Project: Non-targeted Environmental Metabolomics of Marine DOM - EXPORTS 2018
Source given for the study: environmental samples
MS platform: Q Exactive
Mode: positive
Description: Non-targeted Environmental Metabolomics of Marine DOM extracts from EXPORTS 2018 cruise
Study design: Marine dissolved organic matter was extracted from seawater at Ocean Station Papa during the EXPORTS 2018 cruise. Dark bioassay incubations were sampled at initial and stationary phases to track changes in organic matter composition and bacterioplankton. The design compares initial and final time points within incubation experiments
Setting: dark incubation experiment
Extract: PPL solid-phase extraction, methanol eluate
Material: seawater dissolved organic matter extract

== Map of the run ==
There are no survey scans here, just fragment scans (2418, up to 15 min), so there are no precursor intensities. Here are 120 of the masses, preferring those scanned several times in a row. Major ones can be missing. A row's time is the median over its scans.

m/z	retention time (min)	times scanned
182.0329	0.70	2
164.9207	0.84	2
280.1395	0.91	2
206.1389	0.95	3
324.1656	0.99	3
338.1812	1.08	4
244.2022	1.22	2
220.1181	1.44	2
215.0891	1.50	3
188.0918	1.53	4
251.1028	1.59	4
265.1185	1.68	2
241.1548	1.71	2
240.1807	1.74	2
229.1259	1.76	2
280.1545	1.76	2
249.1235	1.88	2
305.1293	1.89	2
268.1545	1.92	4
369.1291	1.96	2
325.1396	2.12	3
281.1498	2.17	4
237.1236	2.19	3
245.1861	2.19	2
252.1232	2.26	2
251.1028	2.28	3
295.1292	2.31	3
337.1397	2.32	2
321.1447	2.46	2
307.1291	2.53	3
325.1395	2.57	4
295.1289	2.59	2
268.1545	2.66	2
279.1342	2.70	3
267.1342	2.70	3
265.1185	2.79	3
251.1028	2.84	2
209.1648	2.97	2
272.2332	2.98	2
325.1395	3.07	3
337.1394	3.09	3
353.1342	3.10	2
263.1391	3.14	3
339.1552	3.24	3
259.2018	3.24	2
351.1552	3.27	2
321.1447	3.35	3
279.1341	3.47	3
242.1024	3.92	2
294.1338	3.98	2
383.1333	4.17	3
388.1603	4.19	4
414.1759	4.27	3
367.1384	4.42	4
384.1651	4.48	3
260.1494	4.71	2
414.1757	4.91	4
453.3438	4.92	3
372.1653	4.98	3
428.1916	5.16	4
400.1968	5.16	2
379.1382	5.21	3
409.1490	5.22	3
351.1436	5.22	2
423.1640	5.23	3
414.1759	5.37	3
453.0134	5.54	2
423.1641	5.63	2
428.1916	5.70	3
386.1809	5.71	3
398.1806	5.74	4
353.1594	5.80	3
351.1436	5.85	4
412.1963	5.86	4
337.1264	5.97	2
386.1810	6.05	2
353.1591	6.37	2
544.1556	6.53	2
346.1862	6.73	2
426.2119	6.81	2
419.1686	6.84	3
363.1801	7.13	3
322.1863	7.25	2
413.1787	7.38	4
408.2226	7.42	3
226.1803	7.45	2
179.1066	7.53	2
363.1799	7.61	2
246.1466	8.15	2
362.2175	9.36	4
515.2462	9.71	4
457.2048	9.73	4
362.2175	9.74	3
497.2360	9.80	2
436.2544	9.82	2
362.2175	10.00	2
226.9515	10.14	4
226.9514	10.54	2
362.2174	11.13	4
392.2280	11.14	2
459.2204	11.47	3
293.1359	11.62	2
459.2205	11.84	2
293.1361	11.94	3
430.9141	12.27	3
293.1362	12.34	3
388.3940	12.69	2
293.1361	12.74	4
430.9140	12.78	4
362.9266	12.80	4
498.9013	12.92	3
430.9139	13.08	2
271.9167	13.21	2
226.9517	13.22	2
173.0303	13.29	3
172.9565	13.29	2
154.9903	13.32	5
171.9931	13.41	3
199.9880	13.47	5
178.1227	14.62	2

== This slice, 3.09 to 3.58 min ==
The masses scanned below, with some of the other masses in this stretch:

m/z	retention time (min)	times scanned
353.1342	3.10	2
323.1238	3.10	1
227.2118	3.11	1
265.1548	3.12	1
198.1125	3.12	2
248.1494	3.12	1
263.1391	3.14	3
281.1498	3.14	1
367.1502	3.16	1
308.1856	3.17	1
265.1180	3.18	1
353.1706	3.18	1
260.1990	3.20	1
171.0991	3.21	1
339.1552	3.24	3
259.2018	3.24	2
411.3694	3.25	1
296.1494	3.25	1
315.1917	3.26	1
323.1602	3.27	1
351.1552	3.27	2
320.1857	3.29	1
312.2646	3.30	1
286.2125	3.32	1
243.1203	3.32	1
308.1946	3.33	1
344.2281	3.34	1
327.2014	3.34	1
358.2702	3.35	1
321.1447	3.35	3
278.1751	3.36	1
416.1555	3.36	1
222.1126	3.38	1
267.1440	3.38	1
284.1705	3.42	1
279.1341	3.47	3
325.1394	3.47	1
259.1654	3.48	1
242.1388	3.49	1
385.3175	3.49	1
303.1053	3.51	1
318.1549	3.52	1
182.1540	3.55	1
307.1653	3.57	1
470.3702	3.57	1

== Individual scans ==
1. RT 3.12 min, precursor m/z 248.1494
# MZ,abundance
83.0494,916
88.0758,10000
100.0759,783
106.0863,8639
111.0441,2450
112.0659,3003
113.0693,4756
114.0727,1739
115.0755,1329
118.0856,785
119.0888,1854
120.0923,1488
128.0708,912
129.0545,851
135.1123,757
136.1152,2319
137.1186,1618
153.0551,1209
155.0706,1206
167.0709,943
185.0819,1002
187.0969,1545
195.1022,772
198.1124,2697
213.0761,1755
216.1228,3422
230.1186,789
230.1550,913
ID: Best ion formula, uncertain: C11H22NO5+.
Annotated peaks:
- 83.0494 = C5H7O+
- 88.0758 = C4H10NO+
- 100.0759 = C5H10NO+
- 106.0863 = C4H12NO2+
- 111.0441 = C6H7O2+
- 118.0856 = C5H12NO2+
- 128.0708 = C6H10NO2+
- 129.0545 = C6H9O3+
- 153.0551 = C8H9O3+
- 155.0706 = C8H11O3+
- 167.0709 = C9H11O3+
- 185.0819 = C9H13O4+
- 187.0969 = C9H15O4+
- 195.1022 = C11H15O3+
- 198.1124 = C10H16NO3+
- 216.1228 = C10H18NO4+

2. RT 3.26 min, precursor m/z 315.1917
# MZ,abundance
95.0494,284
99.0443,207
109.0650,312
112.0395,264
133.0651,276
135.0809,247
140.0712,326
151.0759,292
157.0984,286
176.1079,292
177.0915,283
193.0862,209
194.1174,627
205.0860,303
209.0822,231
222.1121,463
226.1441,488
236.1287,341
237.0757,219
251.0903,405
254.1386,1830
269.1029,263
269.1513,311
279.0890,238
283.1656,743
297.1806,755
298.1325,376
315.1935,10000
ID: Ion C15H27N2O5+; neutral C15H26N2O5, RDBE 4; structure open.
Annotated peaks:
- 95.0494 = C6H7O+
- 99.0443 = C5H7O2+
- 109.0650 = C7H9O+
- 112.0395 = C5H6NO2+
- 133.0651 = C9H9O+
- 135.0809 = C9H11O+
- 140.0712 = C7H10NO2+
- 151.0759 = C9H11O2+
- 194.1174 = C11H16NO2+
- 205.0860 = C12H13O3+
- 222.1121 = C12H16NO3+
- 226.1441 = C12H20NO3+
- 236.1287 = C13H18NO3+
- 254.1386 = C13H20NO4+
- 283.1656 = C14H23N2O4+
- 297.1806 = C15H25N2O4+
- 315.1935 = C15H27N2O5+ precursor

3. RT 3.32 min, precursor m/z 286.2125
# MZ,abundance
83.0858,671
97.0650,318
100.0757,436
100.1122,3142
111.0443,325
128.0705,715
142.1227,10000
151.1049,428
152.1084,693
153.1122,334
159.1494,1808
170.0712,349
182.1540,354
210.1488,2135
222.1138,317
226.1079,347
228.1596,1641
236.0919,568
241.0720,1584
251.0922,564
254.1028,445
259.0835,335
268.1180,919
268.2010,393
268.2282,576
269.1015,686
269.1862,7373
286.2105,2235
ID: Ion C14H28N3O3+, likely [M+H]+ of C14H27N3O3; structure open.
Annotated peaks:
- 83.0858 = C6H11+
- 100.0757 = C5H10NO+
- 100.1122 = C6H14N+
- 128.0705 = C6H10NO2+
- 142.1227 = C8H16NO+
- 159.1494 = C8H19N2O+
- 210.1488 = C12H20NO2+
- 228.1596 = C12H22NO3+
- 269.1862 = C14H25N2O3+
- 286.2105 = C14H28N3O3+ precursor

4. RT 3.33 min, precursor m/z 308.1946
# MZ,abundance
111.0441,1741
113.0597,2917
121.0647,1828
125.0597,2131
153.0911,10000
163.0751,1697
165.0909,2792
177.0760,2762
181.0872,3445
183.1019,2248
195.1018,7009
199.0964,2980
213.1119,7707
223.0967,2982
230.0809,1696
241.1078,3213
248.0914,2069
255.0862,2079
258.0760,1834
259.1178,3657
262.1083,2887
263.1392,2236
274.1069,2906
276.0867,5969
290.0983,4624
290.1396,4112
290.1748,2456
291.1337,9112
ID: Elutes with scan 3, and the two masses fit one molecule, C14H27N3O3, as [M+H]+ there and [M+Na]+ here. Going by this scan only: By mass alone: 153.0911 C9H13O2+, 125.0597 C7H9O2+, 113.0597 C6H9O2+, 111.0441 C6H7O2+.

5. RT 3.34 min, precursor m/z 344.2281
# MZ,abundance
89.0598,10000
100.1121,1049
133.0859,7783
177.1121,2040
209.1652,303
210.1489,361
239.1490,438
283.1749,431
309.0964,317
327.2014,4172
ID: [M+NH4]+ of C14H30O8: heptaethylene glycol, OCCOCCOCCOCCOCCOCCOCCO.
Annotated peaks:
- 89.0598 = C4H9O2+ (piece *CCOCCO)
- 133.0859 = C6H13O3+ (piece *CCOCCOCCO)
- 177.1121 = C8H17O4+ (piece *CCOCCOCCOCCO)
- 239.1490 = C10H23O6+ (piece *OCCOCCOCCOCCOCCO)
- 283.1749 = C12H27O7+ (piece *OCCOCCOCCOCCOCCOCCO)
- 327.2014 = C14H31O8+
Structure candidates for C14H30O8 [M+NH4]+, most likely first:
- heptaethylene glycol, OCCOCCOCCOCCOCCOCCOCCO (0.95)
- other (0.05)

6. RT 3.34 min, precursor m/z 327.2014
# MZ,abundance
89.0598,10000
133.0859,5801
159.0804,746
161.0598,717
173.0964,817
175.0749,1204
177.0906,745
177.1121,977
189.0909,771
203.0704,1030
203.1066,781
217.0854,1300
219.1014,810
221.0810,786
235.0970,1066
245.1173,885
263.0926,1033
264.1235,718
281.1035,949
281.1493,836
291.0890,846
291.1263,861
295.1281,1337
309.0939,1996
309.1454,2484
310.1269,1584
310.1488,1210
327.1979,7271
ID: Elutes with scan 5, and the two masses fit one molecule, C14H30O8, as [M+NH4]+ there and [M+H]+ here. From this scan alone: By mass alone: 133.0859 C6H13O3+, 89.0598 C4H9O2+. Possible markers: 133.0859 (polyethylene glycol unit), 89.0598 (polyethylene glycol unit). Tentative formulas, best first: C14H31O8+ 0.25.

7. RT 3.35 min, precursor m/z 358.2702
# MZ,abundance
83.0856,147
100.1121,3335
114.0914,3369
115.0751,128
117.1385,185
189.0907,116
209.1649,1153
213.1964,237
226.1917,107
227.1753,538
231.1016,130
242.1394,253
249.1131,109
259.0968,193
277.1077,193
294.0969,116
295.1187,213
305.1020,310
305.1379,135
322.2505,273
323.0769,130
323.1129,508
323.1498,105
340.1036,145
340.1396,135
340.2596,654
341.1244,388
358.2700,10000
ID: Ion C18H36N3O4+, likely [M+H]+ of C18H35N3O4; structure open.
Annotated peaks:
- 83.0856 = C6H11+
- 100.1121 = C6H14N+
- 114.0914 = C6H12NO+
- 117.1385 = C6H17N2+
- 209.1649 = C12H21N2O+
- 213.1964 = C12H25N2O+
- 227.1753 = C12H23N2O2+
- 242.1394 = C12H20NO4+
- 340.2596 = C18H34N3O3+
- 358.2700 = C18H36N3O4+ precursor
Structure candidates for C18H35N3O4 [M+H]+, most likely first:
- 6-[6-(6-aminohexanoylamino)hexanoylamino]hexanoic acid, NCCCCCC(=O)NCCCCCC(=O)NCCCCCC(=O)O (0.06)
- NCCCCCCNC(=O)CCCCC(=O)NCCCCCC(=O)O (in silico) (0.05)
- other (0.89)

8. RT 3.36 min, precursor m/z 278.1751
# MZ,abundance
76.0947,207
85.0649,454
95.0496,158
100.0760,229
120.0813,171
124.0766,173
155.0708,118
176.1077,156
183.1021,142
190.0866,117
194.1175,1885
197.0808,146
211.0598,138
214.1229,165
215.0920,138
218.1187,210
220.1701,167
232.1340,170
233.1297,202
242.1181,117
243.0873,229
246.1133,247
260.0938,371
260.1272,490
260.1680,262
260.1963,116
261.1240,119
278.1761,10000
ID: Composition C16H24NO3+; not identified further.
Annotated peaks:
- 85.0649 = C5H9O+
- 95.0496 = C6H7O+
- 100.0760 = C5H10NO+
- 120.0813 = C8H10N+
- 124.0766 = C7H10NO+
- 155.0708 = C8H11O3+
- 176.1077 = C11H14NO+
- 183.1021 = C10H15O3+
- 190.0866 = C11H12NO2+
- 194.1175 = C11H16NO2+
- 214.1229 = C14H16NO+
- 218.1187 = C13H16NO2+
- 220.1701 = C14H22NO+
- 232.1340 = C14H18NO2+
- 278.1761 = C16H24NO3+ precursor

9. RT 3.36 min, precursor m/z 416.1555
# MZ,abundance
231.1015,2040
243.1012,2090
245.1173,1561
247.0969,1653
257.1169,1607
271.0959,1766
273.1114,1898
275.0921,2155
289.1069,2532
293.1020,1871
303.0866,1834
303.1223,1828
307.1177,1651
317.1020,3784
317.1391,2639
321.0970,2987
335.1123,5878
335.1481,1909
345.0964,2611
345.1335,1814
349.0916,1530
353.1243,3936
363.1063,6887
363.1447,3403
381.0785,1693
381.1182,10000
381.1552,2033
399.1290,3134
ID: Ion C18H26NO10+, likely [M+NH4]+ of C18H22O10; structure open.
Annotated peaks:
- 231.1015 = C14H15O3+
- 243.1012 = C15H15O3+
- 245.1173 = C15H17O3+
- 247.0969 = C14H15O4+
- 257.1169 = C16H17O3+
- 271.0959 = C16H15O4+
- 273.1114 = C16H17O4+
- 275.0921 = C15H15O5+
- 289.1069 = C16H17O5+
- 293.1020 = C15H17O6+
- 303.0866 = C16H15O6+
- 303.1223 = C17H19O5+
- 307.1177 = C16H19O6+
- 317.1020 = C17H17O6+
- 321.0970 = C16H17O7+
- 335.1123 = C17H19O7+
- 345.0964 = C18H17O7+
- 349.0916 = C17H17O8+
- 353.1243 = C17H21O8+
- 381.1182 = C18H21O9+
- 399.1290 = C18H23O10+

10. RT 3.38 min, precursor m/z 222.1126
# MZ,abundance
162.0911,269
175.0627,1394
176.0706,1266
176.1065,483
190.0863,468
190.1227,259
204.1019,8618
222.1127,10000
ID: Ion C12H16NO3+, likely [M+H]+ of C12H15NO3; structure open.
Annotated peaks:
- 175.0627 = C10H9NO2+•
- 176.0706 = C10H10NO2+
- 176.1065 = C11H14NO+
- 190.0863 = C11H12NO2+
- 204.1019 = C12H14NO2+
- 222.1127 = C12H16NO3+ precursor

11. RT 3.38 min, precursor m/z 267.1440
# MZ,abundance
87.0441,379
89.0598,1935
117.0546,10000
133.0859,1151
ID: Ion C11H23O7+, likely [M+H]+ of C11H22O7; structure open.
Annotated peaks:
- 89.0598 = C4H9O2+
- 117.0546 = C5H9O3+
- 133.0859 = C6H13O3+
Structure candidates for C11H22O7 [M+H]+, most likely first:
- COC(=O)COCCOCCOCCOCCO (0.22)
- other (0.78)

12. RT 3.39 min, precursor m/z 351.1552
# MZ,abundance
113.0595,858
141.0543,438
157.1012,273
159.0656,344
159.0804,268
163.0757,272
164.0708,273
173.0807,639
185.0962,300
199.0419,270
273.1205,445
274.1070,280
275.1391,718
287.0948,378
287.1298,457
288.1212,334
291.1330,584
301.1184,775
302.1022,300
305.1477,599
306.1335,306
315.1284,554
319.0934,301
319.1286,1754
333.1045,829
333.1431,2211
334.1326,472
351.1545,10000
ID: Best ion formula, uncertain: C17H23N2O6+.
Annotated peaks:
- 113.0595 = C6H9O2+
- 141.0543 = C7H9O3+
- 157.1012 = C12H13+
- 159.0656 = C7H11O4+
- 159.0804 = C11H11O+
- 163.0757 = C10H11O2+
- 164.0708 = C9H10NO2+
- 173.0807 = C8H13O4+
- 185.0962 = C13H13O+
- 273.1205 = C12H19NO6+•
- 274.1070 = C15H16NO4+
- 275.1391 = C15H19N2O3+
- 301.1184 = C16H17N2O4+
- 302.1022 = C16H16NO5+
- 306.1335 = C16H20NO5+
- 319.1286 = C16H19N2O5+
- 351.1545 = C17H23N2O6+ precursor

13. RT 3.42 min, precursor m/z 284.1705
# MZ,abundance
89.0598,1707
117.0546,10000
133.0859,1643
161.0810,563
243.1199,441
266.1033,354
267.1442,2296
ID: Elutes with scan 11, and together they fit one molecule, C11H22O7, as [M+H]+ there and [M+NH4]+ here. Tentatively COC(=O)COCCOCCOCCOCCO (C11H22O7, [M+NH4]+).
Annotated peaks:
- 89.0598 = C4H9O2+
- 117.0546 = C5H9O3+
- 133.0859 = C6H13O3+
- 267.1442 = C11H23O7+
Structure candidates for C11H22O7 [M+NH4]+, most likely first:
- COC(=O)COCCOCCOCCOCCO (0.69)
- other (0.31)

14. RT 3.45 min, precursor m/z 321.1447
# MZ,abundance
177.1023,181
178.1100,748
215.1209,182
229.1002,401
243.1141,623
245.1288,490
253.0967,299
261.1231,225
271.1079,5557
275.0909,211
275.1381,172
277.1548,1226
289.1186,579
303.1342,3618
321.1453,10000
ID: Composition C16H21N2O5+; not identified further.
Annotated peaks:
- 178.1100 = C10H14N2O+•
- 245.1288 = C14H17N2O2+
- 253.0967 = C15H13N2O2+
- 261.1231 = C14H17N2O3+
- 271.1079 = C15H15N2O3+
- 277.1548 = C15H21N2O3+
- 289.1186 = C15H17N2O4+
- 303.1342 = C16H19N2O4+
- 321.1453 = C16H21N2O5+ precursor

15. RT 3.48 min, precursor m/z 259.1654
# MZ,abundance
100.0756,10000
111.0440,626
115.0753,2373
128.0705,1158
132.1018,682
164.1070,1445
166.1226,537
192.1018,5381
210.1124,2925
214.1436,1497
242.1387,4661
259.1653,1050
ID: Ion C12H23N2O4+, likely [M+H]+ of C12H22N2O4; structure open.
Annotated peaks:
- 100.0756 = C5H10NO+
- 111.0440 = C6H7O2+
- 115.0753 = C6H11O2+
- 128.0705 = C6H10NO2+
- 132.1018 = C6H14NO2+
- 164.1070 = C10H14NO+
- 166.1226 = C10H16NO+
- 192.1018 = C11H14NO2+
- 210.1124 = C11H16NO3+
- 214.1436 = C11H20NO3+
- 242.1387 = C12H20NO4+
- 259.1653 = C12H23N2O4+ precursor

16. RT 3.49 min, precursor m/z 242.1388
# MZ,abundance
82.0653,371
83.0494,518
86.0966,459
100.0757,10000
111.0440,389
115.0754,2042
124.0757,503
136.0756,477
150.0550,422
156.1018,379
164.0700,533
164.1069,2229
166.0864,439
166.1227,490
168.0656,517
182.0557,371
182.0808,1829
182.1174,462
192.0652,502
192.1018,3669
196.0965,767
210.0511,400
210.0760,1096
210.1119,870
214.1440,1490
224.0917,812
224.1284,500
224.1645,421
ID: Appears at about the same time as scan 15, and together they fit one molecule, C12H22N2O4, as [M+H]+ there and [M+H-NH3]+ here. The ion is then C12H20NO4+.
Annotated peaks:
- 83.0494 = C5H7O+
- 86.0966 = C5H12N+
- 100.0757 = C5H10NO+
- 115.0754 = C6H11O2+
- 124.0757 = C7H10NO+
- 136.0756 = C8H10NO+
- 164.0700 = C9H10NO2+
- 164.1069 = C10H14NO+
- 166.0864 = C9H12NO2+
- 166.1227 = C10H16NO+
- 168.0656 = C8H10NO3+
- 182.0808 = C9H12NO3+
- 182.1174 = C10H16NO2+
- 192.1018 = C11H14NO2+
- 196.0965 = C10H14NO3+
- 210.1119 = C11H16NO3+
- 214.1440 = C11H20NO3+
- 224.1284 = C12H18NO3+

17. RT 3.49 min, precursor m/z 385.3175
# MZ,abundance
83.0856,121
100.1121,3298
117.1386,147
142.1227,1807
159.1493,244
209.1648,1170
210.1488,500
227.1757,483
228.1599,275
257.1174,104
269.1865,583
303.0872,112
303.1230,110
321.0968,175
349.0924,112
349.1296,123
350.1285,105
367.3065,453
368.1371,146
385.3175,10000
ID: Ion C20H41N4O3+, likely [M+H]+ of C20H40N4O3; structure open.
Annotated peaks:
- 100.1121 = C6H14N+
- 117.1386 = C6H17N2+
- 142.1227 = C8H16NO+
- 159.1493 = C8H19N2O+
- 209.1648 = C12H21N2O+
- 210.1488 = C12H20NO2+
- 227.1757 = C12H23N2O2+
- 228.1599 = C12H22NO3+
- 269.1865 = C14H25N2O3+
- 367.3065 = C20H39N4O2+
- 385.3175 = C20H41N4O3+ precursor
Structure candidates for C20H40N4O3 [M+H]+, most likely first:
- CC(=O)NCCCCCCNC(=O)CCCCC(=O)NCCCCCCN (in silico) (0.19)
- other (0.81)

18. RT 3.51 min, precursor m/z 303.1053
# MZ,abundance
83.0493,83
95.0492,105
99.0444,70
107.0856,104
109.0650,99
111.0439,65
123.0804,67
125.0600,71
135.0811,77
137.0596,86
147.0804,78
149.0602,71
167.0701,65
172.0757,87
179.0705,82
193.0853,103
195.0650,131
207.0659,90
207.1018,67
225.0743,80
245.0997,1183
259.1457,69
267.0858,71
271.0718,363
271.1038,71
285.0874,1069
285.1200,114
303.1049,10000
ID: Best ion formula, uncertain: C11H20NaO8+. A better scan would help confirm this.

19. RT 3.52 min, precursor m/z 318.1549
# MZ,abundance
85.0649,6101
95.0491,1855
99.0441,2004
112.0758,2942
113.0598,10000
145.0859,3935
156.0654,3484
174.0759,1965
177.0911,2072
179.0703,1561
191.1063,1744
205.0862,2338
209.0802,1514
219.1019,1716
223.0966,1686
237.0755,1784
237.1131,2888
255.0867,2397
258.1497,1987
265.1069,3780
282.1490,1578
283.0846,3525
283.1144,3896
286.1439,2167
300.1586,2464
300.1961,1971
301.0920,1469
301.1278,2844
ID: Composition C14H24NO7+; not identified further.
Annotated peaks:
- 85.0649 = C5H9O+
- 95.0491 = C6H7O+
- 99.0441 = C5H7O2+
- 113.0598 = C6H9O2+
- 145.0859 = C7H13O3+
- 156.0654 = C7H10NO3+
- 174.0759 = C7H12NO4+
- 177.0911 = C11H13O2+
- 191.1063 = C12H15O2+
- 205.0862 = C12H13O3+
- 209.0802 = C11H13O4+
- 219.1019 = C13H15O3+
- 223.0966 = C12H15O4+
- 237.0755 = C12H13O5+
- 237.1131 = C13H17O4+
- 255.0867 = C12H15O6+
- 265.1069 = C14H17O5+
- 301.1278 = C14H21O7+

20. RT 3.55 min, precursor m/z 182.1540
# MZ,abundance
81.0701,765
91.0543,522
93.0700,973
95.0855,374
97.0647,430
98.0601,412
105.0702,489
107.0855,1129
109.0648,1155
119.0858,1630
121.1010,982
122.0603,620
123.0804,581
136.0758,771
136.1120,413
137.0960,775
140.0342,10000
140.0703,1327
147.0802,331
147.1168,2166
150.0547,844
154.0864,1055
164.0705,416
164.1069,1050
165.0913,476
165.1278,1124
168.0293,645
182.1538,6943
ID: Composition C11H20NO+; not identified further. May be an in-source fragment.

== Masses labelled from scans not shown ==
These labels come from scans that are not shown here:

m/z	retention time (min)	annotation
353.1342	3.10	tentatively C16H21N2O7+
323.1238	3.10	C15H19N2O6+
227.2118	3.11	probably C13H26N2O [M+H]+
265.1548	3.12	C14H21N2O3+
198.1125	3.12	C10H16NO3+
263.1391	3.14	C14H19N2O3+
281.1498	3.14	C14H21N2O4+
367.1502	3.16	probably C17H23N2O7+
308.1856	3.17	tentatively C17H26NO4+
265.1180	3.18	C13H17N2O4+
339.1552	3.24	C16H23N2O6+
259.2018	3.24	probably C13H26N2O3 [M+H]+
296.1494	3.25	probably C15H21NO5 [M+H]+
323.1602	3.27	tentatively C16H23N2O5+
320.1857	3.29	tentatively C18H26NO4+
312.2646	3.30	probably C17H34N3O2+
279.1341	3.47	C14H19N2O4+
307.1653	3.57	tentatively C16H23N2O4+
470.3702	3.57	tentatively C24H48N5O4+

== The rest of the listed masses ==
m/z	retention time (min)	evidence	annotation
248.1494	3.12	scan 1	tentatively C11H22NO5+
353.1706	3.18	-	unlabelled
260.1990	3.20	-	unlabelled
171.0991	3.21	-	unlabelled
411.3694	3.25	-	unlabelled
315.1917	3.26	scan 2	C15H27N2O5+
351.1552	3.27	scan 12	tentatively C17H23N2O6+
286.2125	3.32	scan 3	probably C14H27N3O3 [M+H]+
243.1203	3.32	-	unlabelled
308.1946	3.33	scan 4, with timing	probably [M+Na]+ of the molecule that gives 286.2125 (C14H27N3O3)
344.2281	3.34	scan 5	heptaethylene glycol, C14H30O8 [M+NH4]+, usually a lab contaminant
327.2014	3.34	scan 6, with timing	probably [M+H]+ of the molecule that gives 344.2281 (heptaethylene glycol), usually a lab contaminant
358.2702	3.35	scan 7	probably C18H35N3O4 [M+H]+
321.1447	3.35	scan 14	C16H21N2O5+
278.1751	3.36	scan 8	C16H24NO3+
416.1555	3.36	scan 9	probably C18H22O10 [M+NH4]+
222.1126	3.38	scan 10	probably C12H15NO3 [M+H]+
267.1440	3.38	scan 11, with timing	probably [M+H]+ of the molecule that gives 284.1705 (tentatively COC(=O)COCCOCCOCCOCCO), usually a lab contaminant
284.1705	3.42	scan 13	tentatively COC(=O)COCCOCCOCCOCCO, C11H22O7 [M+NH4]+, usually a lab contaminant
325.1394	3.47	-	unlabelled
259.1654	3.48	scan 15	probably C12H22N2O4 [M+H]+
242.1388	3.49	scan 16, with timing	probably [M+H-NH3]+ of the molecule that gives 259.1654 (C12H22N2O4)
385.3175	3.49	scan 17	probably C20H40N4O3 [M+H]+
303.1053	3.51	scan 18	tentatively C11H20NaO8+
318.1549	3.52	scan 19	C14H24NO7+
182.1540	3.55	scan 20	probably C11H20NO+

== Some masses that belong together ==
- At 3.32 min, 2 masses probably come from one molecule, C14H27N3O3: 286.2125 [M+H]+ and 308.1946 [M+Na]+.
- At 3.34 min, 2 masses probably come from one molecule, heptaethylene glycol (C14H30O8), usually a lab contaminant: 344.2281 [M+NH4]+ and 327.2014 [M+H]+.
- At 3.42 min, 2 masses probably come from one molecule, tentatively COC(=O)COCCOCCOCCOCCO (C11H22O7), usually a lab contaminant: 284.1705 [M+NH4]+ and 267.1440 [M+H]+.
- At 3.48 min, 2 masses probably come from one molecule, C12H22N2O4: 259.1654 [M+H]+ and 242.1388 [M+H-NH3]+.